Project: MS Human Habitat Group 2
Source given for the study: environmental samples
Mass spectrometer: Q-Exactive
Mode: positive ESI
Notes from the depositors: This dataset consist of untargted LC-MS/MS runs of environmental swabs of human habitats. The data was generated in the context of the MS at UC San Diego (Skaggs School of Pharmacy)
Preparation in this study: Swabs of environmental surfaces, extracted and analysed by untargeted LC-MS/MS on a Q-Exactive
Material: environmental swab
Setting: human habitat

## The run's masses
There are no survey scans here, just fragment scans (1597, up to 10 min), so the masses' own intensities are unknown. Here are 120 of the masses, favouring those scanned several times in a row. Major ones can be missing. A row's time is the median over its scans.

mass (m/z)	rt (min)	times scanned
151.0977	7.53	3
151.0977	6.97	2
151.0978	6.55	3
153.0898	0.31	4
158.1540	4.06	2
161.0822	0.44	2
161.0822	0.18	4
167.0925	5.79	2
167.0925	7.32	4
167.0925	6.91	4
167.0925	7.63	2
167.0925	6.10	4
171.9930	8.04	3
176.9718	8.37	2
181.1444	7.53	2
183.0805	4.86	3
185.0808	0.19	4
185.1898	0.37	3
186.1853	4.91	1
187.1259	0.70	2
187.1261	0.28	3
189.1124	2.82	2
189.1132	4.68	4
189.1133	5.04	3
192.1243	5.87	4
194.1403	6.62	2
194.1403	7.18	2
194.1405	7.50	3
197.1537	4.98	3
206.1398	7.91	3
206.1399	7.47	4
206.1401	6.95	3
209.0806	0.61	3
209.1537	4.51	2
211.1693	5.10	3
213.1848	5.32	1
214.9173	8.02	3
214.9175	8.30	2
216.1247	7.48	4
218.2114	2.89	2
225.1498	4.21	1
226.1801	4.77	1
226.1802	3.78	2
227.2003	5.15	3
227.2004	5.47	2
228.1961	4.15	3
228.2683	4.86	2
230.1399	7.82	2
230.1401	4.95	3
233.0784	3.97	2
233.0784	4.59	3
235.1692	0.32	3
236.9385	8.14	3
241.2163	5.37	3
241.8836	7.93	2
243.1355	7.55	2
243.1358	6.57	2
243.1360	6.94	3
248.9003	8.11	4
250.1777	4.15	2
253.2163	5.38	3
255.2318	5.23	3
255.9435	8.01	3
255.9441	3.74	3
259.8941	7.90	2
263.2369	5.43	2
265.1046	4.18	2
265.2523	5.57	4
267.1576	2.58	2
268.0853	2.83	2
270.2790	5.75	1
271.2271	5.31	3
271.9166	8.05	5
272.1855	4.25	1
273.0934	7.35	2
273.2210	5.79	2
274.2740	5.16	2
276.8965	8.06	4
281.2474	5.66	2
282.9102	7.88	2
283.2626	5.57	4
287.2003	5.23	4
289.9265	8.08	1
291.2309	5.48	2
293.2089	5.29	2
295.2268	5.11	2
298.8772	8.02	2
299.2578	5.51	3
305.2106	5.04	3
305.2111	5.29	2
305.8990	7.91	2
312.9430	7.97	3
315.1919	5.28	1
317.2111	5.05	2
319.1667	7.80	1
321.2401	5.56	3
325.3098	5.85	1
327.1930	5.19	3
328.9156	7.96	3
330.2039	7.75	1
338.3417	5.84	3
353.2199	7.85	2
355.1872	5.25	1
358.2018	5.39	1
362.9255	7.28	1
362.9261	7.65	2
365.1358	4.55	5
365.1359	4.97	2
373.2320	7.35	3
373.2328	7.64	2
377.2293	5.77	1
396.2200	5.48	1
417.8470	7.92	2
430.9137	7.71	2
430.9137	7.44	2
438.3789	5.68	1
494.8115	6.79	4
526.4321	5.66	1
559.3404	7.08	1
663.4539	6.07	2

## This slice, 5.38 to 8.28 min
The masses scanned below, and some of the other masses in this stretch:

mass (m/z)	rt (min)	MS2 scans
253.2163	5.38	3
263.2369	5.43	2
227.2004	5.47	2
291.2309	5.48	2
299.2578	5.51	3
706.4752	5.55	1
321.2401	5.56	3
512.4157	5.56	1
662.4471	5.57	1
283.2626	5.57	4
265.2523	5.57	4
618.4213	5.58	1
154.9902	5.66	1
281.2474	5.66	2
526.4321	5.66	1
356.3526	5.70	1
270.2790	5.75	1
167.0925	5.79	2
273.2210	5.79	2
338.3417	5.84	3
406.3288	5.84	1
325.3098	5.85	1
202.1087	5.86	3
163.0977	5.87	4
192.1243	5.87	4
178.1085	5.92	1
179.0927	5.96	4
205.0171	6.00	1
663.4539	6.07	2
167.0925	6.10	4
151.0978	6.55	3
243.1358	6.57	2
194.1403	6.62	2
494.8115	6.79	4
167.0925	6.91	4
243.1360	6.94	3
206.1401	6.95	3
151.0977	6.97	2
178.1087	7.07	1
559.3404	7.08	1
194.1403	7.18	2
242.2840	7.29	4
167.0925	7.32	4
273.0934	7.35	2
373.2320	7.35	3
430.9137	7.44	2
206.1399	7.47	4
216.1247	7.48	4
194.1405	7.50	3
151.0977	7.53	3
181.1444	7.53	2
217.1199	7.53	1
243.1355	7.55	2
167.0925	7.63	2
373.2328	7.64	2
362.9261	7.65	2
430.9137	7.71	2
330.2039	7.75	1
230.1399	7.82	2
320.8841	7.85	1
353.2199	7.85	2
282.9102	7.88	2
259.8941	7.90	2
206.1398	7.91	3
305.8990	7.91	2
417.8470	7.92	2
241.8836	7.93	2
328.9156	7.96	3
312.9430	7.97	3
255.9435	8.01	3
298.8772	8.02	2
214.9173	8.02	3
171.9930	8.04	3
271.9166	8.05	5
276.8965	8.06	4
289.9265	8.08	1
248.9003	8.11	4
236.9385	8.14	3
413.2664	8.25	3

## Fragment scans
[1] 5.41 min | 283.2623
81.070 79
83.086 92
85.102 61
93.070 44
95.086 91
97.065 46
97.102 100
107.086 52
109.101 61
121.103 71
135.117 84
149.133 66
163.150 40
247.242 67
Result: Ion formula C18H35O2+; adduct and structure open. Estimated probability 1.00.
Annotated peaks:
m/z 247.242 C18H31+
m/z 149.133 C11H17+
m/z 135.117 C10H15+
m/z 109.101 C8H13+
m/z 107.086 C8H11+
m/z 97.102 C7H13+
m/z 97.065 C6H9O+
m/z 95.086 C7H11+
m/z 93.070 C7H9+
m/z 85.102 C6H13+
m/z 83.086 C6H11+
m/z 81.070 C6H9+

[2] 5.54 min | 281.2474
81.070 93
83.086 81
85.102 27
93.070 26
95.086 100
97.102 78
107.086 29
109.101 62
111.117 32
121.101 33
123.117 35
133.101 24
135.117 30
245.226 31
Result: Ion formula C18H33O2+; adduct and structure open. Estimated probability 1.00. Likely class: Fatty Acyls.
Annotated peaks:
m/z 245.226 C18H29+
m/z 135.117 C10H15+
m/z 133.101 C10H13+
m/z 123.117 C9H15+
m/z 121.101 C9H13+
m/z 111.117 C8H15+
m/z 109.101 C8H13+
m/z 107.086 C8H11+
m/z 97.102 C7H13+
m/z 95.086 C7H11+
m/z 93.070 C7H9+
m/z 85.102 C6H13+
m/z 83.086 C6H11+
m/z 81.070 C6H9+

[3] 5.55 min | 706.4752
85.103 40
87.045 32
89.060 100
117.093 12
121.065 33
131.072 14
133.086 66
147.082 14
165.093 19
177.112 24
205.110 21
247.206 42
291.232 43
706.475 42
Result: Ion formula C36H68NO12+; adduct and structure open. Estimated probability 0.93.
Annotated peaks:
m/z 706.475 precursor
m/z 291.232 C19H31O2+
m/z 247.206 C17H27O+
m/z 205.110 C12H15NO2+•
m/z 177.112 C8H17O4+
m/z 133.086 C6H13O3+
m/z 121.065 C8H9O+
m/z 89.060 C4H9O2+

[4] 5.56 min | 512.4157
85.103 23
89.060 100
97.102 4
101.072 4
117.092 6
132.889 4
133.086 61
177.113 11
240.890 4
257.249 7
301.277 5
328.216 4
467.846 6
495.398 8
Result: Ion formula C26H58NO8+; adduct and structure open. This ion alone may not settle the call. Estimated probability 0.93.
Annotated peaks:
m/z 257.249 C16H33O2+
m/z 177.113 C8H17O4+
m/z 133.086 C6H13O3+
m/z 117.092 C6H13O2+
m/z 97.102 C7H13+
m/z 89.060 C4H9O2+

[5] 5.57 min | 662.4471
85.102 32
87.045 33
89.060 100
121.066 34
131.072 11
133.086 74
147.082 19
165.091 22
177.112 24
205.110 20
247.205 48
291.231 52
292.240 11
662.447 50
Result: Ion formula C34H64NO11+; adduct and structure open. Estimated probability 0.99.
Annotated peaks:
m/z 662.447 precursor
m/z 292.240 C19H32O2+•
m/z 205.110 C12H15NO2+•
m/z 177.112 C8H17O4+
m/z 165.091 C10H13O2+
m/z 133.086 C6H13O3+
m/z 89.060 C4H9O2+
m/z 87.045 C4H7O2+
m/z 85.102 C6H13+

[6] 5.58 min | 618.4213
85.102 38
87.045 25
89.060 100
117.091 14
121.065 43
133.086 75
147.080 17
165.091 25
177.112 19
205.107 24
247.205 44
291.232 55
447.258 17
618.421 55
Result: Ion C32H60NO10+, likely [M+NH4]+ of C32H56O10; structure open. Estimated probability 0.98.
Annotated peaks:
m/z 618.421 precursor
m/z 291.232 C19H31O2+
m/z 205.107 C9H17O5+
m/z 177.112 C8H17O4+
m/z 165.091 C10H13O2+
m/z 147.080 C10H11O+
m/z 133.086 C6H13O3+
m/z 121.065 C8H9O+
m/z 117.091 C6H13O2+
m/z 89.060 C4H9O2+
m/z 85.102 C6H13+

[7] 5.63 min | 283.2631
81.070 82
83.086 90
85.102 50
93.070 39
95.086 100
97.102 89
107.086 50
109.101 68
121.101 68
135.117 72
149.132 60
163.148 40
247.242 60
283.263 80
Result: Ion formula C18H35O2+; adduct and structure open. Estimated probability 1.00. Likely class: Fatty Acyls.
Annotated peaks:
m/z 283.263 precursor
m/z 247.242 C18H31+
m/z 149.132 C11H17+
m/z 135.117 C10H15+
m/z 121.101 C9H13+
m/z 109.101 C8H13+
m/z 107.086 C8H11+
m/z 97.102 C7H13+
m/z 95.086 C7H11+
m/z 93.070 C7H9+
m/z 85.102 C6H13+
m/z 83.086 C6H11+
m/z 81.070 C6H9+

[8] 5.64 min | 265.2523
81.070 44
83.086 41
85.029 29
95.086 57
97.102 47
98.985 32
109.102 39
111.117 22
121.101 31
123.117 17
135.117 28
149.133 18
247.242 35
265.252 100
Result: Ion formula C18H33O+; adduct and structure open. Estimated probability 1.00.
Annotated peaks:
m/z 265.252 precursor
m/z 247.242 C18H31+
m/z 149.133 C11H17+
m/z 135.117 C10H15+
m/z 123.117 C9H15+
m/z 121.101 C9H13+
m/z 111.117 C8H15+
m/z 109.102 C8H13+
m/z 97.102 C7H13+
m/z 95.086 C7H11+
m/z 83.086 C6H11+
m/z 81.070 C6H9+

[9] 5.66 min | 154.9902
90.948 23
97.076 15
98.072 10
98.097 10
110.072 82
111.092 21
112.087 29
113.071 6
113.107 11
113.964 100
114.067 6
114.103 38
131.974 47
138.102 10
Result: Reads as iron adduct ion (FeC4H7N2O+). Estimated probability 0.95.

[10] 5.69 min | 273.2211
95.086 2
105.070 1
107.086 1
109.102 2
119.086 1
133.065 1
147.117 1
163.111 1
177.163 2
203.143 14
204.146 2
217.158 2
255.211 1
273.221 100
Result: Ion C19H29O+, likely [M+H]+ of C19H28O; structure open. Estimated probability 0.91.
Annotated peaks:
m/z 273.221 precursor
m/z 255.211 C19H27+
m/z 203.143 C14H19O+
m/z 163.111 C11H15O+
m/z 147.117 C11H15+
m/z 133.065 C9H9O+
m/z 119.086 C9H11+
m/z 109.102 C8H13+
m/z 107.086 C8H11+
m/z 105.070 C8H9+
m/z 95.086 C7H11+

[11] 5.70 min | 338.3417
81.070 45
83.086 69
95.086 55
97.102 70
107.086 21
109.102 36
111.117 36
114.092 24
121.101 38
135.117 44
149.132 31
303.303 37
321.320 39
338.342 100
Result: Ion formula C22H44NO+; adduct and structure open. Estimated probability 1.00. Likely class: Fatty Acyls.
Annotated peaks:
m/z 338.342 precursor
m/z 149.132 C11H17+
m/z 135.117 C10H15+
m/z 121.101 C9H13+
m/z 114.092 C6H12NO+
m/z 111.117 C8H15+
m/z 109.102 C8H13+
m/z 107.086 C8H11+
m/z 97.102 C7H13+
m/z 95.086 C7H11+
m/z 83.086 C6H11+
m/z 81.070 C6H9+

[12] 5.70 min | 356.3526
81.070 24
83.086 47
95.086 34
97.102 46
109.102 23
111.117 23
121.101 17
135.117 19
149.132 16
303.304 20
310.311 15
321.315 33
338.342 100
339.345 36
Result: Ion C22H46NO2+, likely [M+H]+ of C22H45NO2; structure open. Estimated probability 0.89. Likely class: Fatty Acyls.
Annotated peaks:
m/z 338.342 C22H44NO+
m/z 310.311 C20H40NO+
m/z 149.132 C11H17+
m/z 135.117 C10H15+
m/z 121.101 C9H13+
m/z 111.117 C8H15+
m/z 109.102 C8H13+
m/z 97.102 C7H13+
m/z 95.086 C7H11+
m/z 83.086 C6H11+
m/z 81.070 C6H9+

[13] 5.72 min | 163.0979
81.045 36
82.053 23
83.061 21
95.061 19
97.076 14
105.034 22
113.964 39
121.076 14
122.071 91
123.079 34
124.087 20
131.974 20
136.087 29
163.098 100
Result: Ion formula C8H11N4+; adduct and structure open. Estimated probability 1.00.
Annotated peaks:
m/z 163.098 precursor
m/z 136.087 C7H10N3+
m/z 124.087 C6H10N3+
m/z 123.079 C6H9N3+•
m/z 122.071 C6H8N3+
m/z 121.076 C7H9N2+
m/z 97.076 C5H9N2+
m/z 95.061 C5H7N2+
m/z 83.061 C4H7N2+
m/z 81.045 C4H5N2+

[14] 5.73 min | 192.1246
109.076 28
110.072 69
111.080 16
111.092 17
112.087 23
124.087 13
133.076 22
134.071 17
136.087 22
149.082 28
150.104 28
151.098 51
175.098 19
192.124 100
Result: Ion formula C9H14N5+; adduct and structure open. Estimated probability 0.96.
Annotated peaks:
m/z 192.124 precursor
m/z 175.098 C9H11N4+
m/z 151.098 C7H11N4+
m/z 149.082 C7H9N4+
m/z 136.087 C7H10N3+
m/z 134.071 C7H8N3+
m/z 133.076 C8H9N2+
m/z 124.087 C6H10N3+
m/z 112.087 C5H10N3+
m/z 111.092 C6H11N2+
m/z 110.072 C5H8N3+
m/z 109.076 C6H9N2+

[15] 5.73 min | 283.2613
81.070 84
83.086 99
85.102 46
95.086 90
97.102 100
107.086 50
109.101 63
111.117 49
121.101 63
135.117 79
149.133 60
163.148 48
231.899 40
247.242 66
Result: Ion formula C18H35O2+; adduct and structure open. Estimated probability 1.00.
Annotated peaks:
m/z 149.133 C11H17+
m/z 135.117 C10H15+
m/z 121.101 C9H13+
m/z 111.117 C8H15+
m/z 109.101 C8H13+
m/z 107.086 C8H11+
m/z 97.102 C7H13+
m/z 95.086 C7H11+
m/z 85.102 C6H13+
m/z 83.086 C6H11+
m/z 81.070 C6H9+

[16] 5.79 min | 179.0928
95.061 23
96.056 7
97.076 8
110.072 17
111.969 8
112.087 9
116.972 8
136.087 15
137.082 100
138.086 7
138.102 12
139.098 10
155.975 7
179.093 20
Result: Ion formula C8H11N4O+; adduct and structure open. Estimated probability 0.96.
Annotated peaks:
m/z 179.093 precursor
m/z 137.082 C6H9N4+
m/z 136.087 C7H10N3+
m/z 112.087 C5H10N3+
m/z 110.072 C5H8N3+
m/z 97.076 C5H9N2+
m/z 96.056 C4H6N3+
m/z 95.061 C5H7N2+

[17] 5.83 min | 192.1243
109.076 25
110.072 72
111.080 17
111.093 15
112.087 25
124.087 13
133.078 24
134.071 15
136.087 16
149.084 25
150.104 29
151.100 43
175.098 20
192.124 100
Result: Ion formula C9H14N5+; adduct and structure open. Estimated probability 0.96.
Annotated peaks:
m/z 192.124 precursor
m/z 175.098 C9H11N4+
m/z 136.087 C7H10N3+
m/z 134.071 C7H8N3+
m/z 124.087 C6H10N3+
m/z 112.087 C5H10N3+
m/z 110.072 C5H8N3+
m/z 109.076 C6H9N2+

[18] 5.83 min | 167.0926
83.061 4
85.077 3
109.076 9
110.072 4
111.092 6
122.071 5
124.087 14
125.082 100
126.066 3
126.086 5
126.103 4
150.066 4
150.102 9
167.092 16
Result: Ion formula C7H11N4O+; adduct and structure open. Estimated probability 0.98. Likely class: Organonitrogen compounds.
Annotated peaks:
m/z 167.092 precursor
m/z 150.066 C7H8N3O+
m/z 125.082 C5H9N4+
m/z 124.087 C6H10N3+
m/z 122.071 C6H8N3+
m/z 111.092 C6H11N2+
m/z 109.076 C6H9N2+

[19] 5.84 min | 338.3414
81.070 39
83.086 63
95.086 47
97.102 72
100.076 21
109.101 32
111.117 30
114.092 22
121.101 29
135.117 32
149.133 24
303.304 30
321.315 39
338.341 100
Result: Ion formula C22H44NO+; adduct and structure open. Estimated probability 1.00. Likely class: Fatty Acyls.
Annotated peaks:
m/z 338.341 precursor
m/z 149.133 C11H17+
m/z 135.117 C10H15+
m/z 121.101 C9H13+
m/z 114.092 C6H12NO+
m/z 111.117 C8H15+
m/z 109.101 C8H13+
m/z 100.076 C5H10NO+
m/z 97.102 C7H13+
m/z 95.086 C7H11+
m/z 83.086 C6H11+
m/z 81.070 C6H9+

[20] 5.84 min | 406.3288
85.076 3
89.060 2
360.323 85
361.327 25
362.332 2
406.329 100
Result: Ion C23H45NNaO3+, likely [M+Na]+ of C23H45NO3; structure open. This ion alone may not settle the call. Estimated probability 0.92.
Annotated peaks:
m/z 406.329 precursor
m/z 360.323 C22H43NNaO+

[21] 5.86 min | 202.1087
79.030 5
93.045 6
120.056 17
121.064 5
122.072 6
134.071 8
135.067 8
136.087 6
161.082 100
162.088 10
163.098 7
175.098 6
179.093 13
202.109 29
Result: Ion formula C10H12N5+; adduct and structure open. Estimated probability 0.99.
Annotated peaks:
m/z 202.109 precursor
m/z 175.098 C9H11N4+
m/z 163.098 C8H11N4+
m/z 161.082 C8H9N4+
m/z 136.087 C7H10N3+
m/z 135.067 C6H7N4+
m/z 134.071 C7H8N3+
m/z 122.072 C6H8N3+
m/z 120.056 C6H6N3+
m/z 93.045 C5H5N2+
m/z 79.030 C4H3N2+

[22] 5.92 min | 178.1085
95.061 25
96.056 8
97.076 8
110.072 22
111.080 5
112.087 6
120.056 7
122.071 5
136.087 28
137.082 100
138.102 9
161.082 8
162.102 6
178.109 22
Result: Ion formula C8H12N5+; adduct and structure open. Estimated probability 1.00.
Annotated peaks:
m/z 178.109 precursor
m/z 161.082 C8H9N4+
m/z 138.102 C7H12N3+
m/z 137.082 C6H9N4+
m/z 136.087 C7H10N3+
m/z 122.071 C6H8N3+
m/z 120.056 C6H6N3+
m/z 112.087 C5H10N3+
m/z 110.072 C5H8N3+
m/z 97.076 C5H9N2+
m/z 96.056 C4H6N3+
m/z 95.061 C5H7N2+

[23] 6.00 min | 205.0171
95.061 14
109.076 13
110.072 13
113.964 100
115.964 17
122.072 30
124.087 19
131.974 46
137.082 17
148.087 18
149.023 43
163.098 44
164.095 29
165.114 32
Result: Unknown.

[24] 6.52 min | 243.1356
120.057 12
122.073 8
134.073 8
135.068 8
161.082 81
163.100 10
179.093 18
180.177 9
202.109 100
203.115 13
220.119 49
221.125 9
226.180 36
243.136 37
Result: Ion formula C12H15N6+; adduct and structure open. This ion alone may not settle the call. Estimated probability 0.97.
Annotated peaks:
m/z 243.136 precursor
m/z 202.109 C10H12N5+
m/z 161.082 C8H9N4+
m/z 135.068 C6H7N4+

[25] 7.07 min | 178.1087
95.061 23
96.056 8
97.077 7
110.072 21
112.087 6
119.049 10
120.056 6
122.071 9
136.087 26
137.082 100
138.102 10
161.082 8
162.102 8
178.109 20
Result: Ion formula C8H12N5+; adduct and structure open. Estimated probability 1.00.
Annotated peaks:
m/z 178.109 precursor
m/z 161.082 C8H9N4+
m/z 138.102 C7H12N3+
m/z 137.082 C6H9N4+
m/z 136.087 C7H10N3+
m/z 122.071 C6H8N3+
m/z 120.056 C6H6N3+
m/z 112.087 C5H10N3+
m/z 110.072 C5H8N3+
m/z 97.077 C5H9N2+
m/z 96.056 C4H6N3+
m/z 95.061 C5H7N2+

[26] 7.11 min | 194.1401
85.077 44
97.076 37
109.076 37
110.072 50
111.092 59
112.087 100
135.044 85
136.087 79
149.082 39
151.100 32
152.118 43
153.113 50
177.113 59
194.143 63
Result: Ion formula C9H16N5+; adduct and structure open. Estimated probability 0.99.
Annotated peaks:
m/z 194.143 precursor
m/z 153.113 C7H13N4+
m/z 152.118 C8H14N3+
m/z 149.082 C7H9N4+
m/z 136.087 C7H10N3+
m/z 112.087 C5H10N3+
m/z 111.092 C6H11N2+
m/z 110.072 C5H8N3+
m/z 109.076 C6H9N2+
m/z 97.076 C5H9N2+
m/z 85.077 C4H9N2+

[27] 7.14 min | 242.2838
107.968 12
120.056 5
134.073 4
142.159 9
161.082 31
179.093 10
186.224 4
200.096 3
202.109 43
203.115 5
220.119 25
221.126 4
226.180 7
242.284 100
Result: Tentative composition C16H36N+. Much of the strong signal is not assigned to this ion.

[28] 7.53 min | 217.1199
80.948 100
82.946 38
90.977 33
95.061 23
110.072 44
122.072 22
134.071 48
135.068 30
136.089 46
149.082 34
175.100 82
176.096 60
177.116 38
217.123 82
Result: Small ions: 134.071 C7H8N3+, 122.072 C6H8N3+, 110.072 C5H8N3+, 95.061 C5H7N2+.

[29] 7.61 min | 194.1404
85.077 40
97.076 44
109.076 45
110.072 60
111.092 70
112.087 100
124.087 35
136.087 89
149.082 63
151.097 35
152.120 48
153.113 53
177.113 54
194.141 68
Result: Ion formula C9H16N5+; adduct and structure open. Estimated probability 0.99.
Annotated peaks:
m/z 194.141 precursor
m/z 153.113 C7H13N4+
m/z 151.097 C7H11N4+
m/z 149.082 C7H9N4+
m/z 136.087 C7H10N3+
m/z 124.087 C6H10N3+
m/z 112.087 C5H10N3+
m/z 111.092 C6H11N2+
m/z 110.072 C5H8N3+
m/z 109.076 C6H9N2+
m/z 97.076 C5H9N2+
m/z 85.077 C4H9N2+

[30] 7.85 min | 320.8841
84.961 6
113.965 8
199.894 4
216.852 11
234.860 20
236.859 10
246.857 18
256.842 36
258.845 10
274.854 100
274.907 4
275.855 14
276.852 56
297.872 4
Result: Likely inorganic or metal-containing ion. Estimated probability 0.80.

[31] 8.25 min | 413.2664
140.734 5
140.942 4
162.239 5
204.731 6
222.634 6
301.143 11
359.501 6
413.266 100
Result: Ion formula C24H38NaO4+; adduct and structure open. A better scan would help confirm this.

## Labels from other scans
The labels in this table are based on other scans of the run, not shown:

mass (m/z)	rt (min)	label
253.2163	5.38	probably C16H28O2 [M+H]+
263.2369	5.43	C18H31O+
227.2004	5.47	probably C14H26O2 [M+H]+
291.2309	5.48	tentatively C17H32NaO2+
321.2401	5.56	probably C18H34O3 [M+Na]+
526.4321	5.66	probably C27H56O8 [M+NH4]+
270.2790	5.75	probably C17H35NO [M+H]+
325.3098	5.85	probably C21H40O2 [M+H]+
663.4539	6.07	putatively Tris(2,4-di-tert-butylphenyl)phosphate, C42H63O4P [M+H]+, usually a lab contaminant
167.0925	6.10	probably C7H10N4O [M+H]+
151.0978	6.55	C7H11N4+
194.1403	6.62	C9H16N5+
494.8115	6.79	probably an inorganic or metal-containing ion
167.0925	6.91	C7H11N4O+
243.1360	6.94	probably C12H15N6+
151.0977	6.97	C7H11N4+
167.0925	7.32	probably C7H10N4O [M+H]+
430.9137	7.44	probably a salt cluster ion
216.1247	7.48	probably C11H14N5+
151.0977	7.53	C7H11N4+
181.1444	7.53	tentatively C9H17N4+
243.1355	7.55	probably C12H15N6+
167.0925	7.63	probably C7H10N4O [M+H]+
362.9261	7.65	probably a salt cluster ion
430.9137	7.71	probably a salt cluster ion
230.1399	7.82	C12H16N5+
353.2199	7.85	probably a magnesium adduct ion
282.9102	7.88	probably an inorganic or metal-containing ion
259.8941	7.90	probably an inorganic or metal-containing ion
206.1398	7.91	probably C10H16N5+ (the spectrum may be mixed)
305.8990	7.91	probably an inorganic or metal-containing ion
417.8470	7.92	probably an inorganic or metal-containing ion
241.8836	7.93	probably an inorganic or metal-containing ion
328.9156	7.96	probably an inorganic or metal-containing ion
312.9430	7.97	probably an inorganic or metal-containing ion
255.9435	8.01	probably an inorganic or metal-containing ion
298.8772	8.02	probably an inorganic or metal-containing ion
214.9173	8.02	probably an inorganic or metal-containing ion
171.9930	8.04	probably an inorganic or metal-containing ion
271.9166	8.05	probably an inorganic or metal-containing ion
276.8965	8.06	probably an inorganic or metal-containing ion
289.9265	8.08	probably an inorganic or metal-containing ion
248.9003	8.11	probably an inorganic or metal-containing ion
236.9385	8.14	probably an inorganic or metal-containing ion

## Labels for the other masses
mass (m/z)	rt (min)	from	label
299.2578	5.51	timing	probably [M+H]+ of the molecule that gives 321.2401 (C18H34O3)
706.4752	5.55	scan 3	C36H68NO12+, in a PEG-type series, so probably a contaminant
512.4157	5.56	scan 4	probably C26H58NO8+
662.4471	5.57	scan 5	C34H64NO11+, in a PEG-type series, so probably a contaminant
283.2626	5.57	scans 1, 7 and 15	C18H35O2+
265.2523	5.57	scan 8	C18H33O+
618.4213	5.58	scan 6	probably C32H56O10 [M+NH4]+, in a PEG-type series, so probably a contaminant
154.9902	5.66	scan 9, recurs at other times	probably an iron adduct ion (perhaps background, or a peak's tail)
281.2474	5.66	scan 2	C18H33O2+
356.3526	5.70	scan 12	probably C22H45NO2 [M+H]+
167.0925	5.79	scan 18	C7H11N4O+
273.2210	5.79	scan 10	probably C19H28O [M+H]+
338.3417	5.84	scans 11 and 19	C22H44NO+
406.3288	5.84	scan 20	probably C23H45NO3 [M+Na]+
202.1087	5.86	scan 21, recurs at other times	C10H12N5+ (perhaps background, or a peak's tail)
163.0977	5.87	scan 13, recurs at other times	C8H11N4+ (perhaps background, or a peak's tail)
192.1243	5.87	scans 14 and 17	C9H14N5+
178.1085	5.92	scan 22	C8H12N5+
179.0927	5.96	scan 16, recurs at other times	C8H11N4O+ (perhaps background, or a peak's tail)
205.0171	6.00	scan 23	unlabelled
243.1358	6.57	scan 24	probably C12H15N6+
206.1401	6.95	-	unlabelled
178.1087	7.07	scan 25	C8H12N5+
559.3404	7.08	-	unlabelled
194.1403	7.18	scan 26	C9H16N5+
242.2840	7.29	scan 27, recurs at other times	tentatively C16H36N+ (the spectrum may be mixed) (perhaps background, or a peak's tail)
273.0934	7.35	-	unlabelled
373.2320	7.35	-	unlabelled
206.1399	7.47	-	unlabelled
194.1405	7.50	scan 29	C9H16N5+
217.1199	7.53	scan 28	unlabelled
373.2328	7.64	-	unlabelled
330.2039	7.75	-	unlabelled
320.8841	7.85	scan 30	probably an inorganic or metal-containing ion
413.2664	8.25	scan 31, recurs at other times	probably C24H38NaO4+ (perhaps background, or a peak's tail)

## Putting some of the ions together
- At 5.56 min, 2 masses probably come from one molecule, C18H34O3: 321.2401 [M+Na]+ and 299.2578 [M+H]+.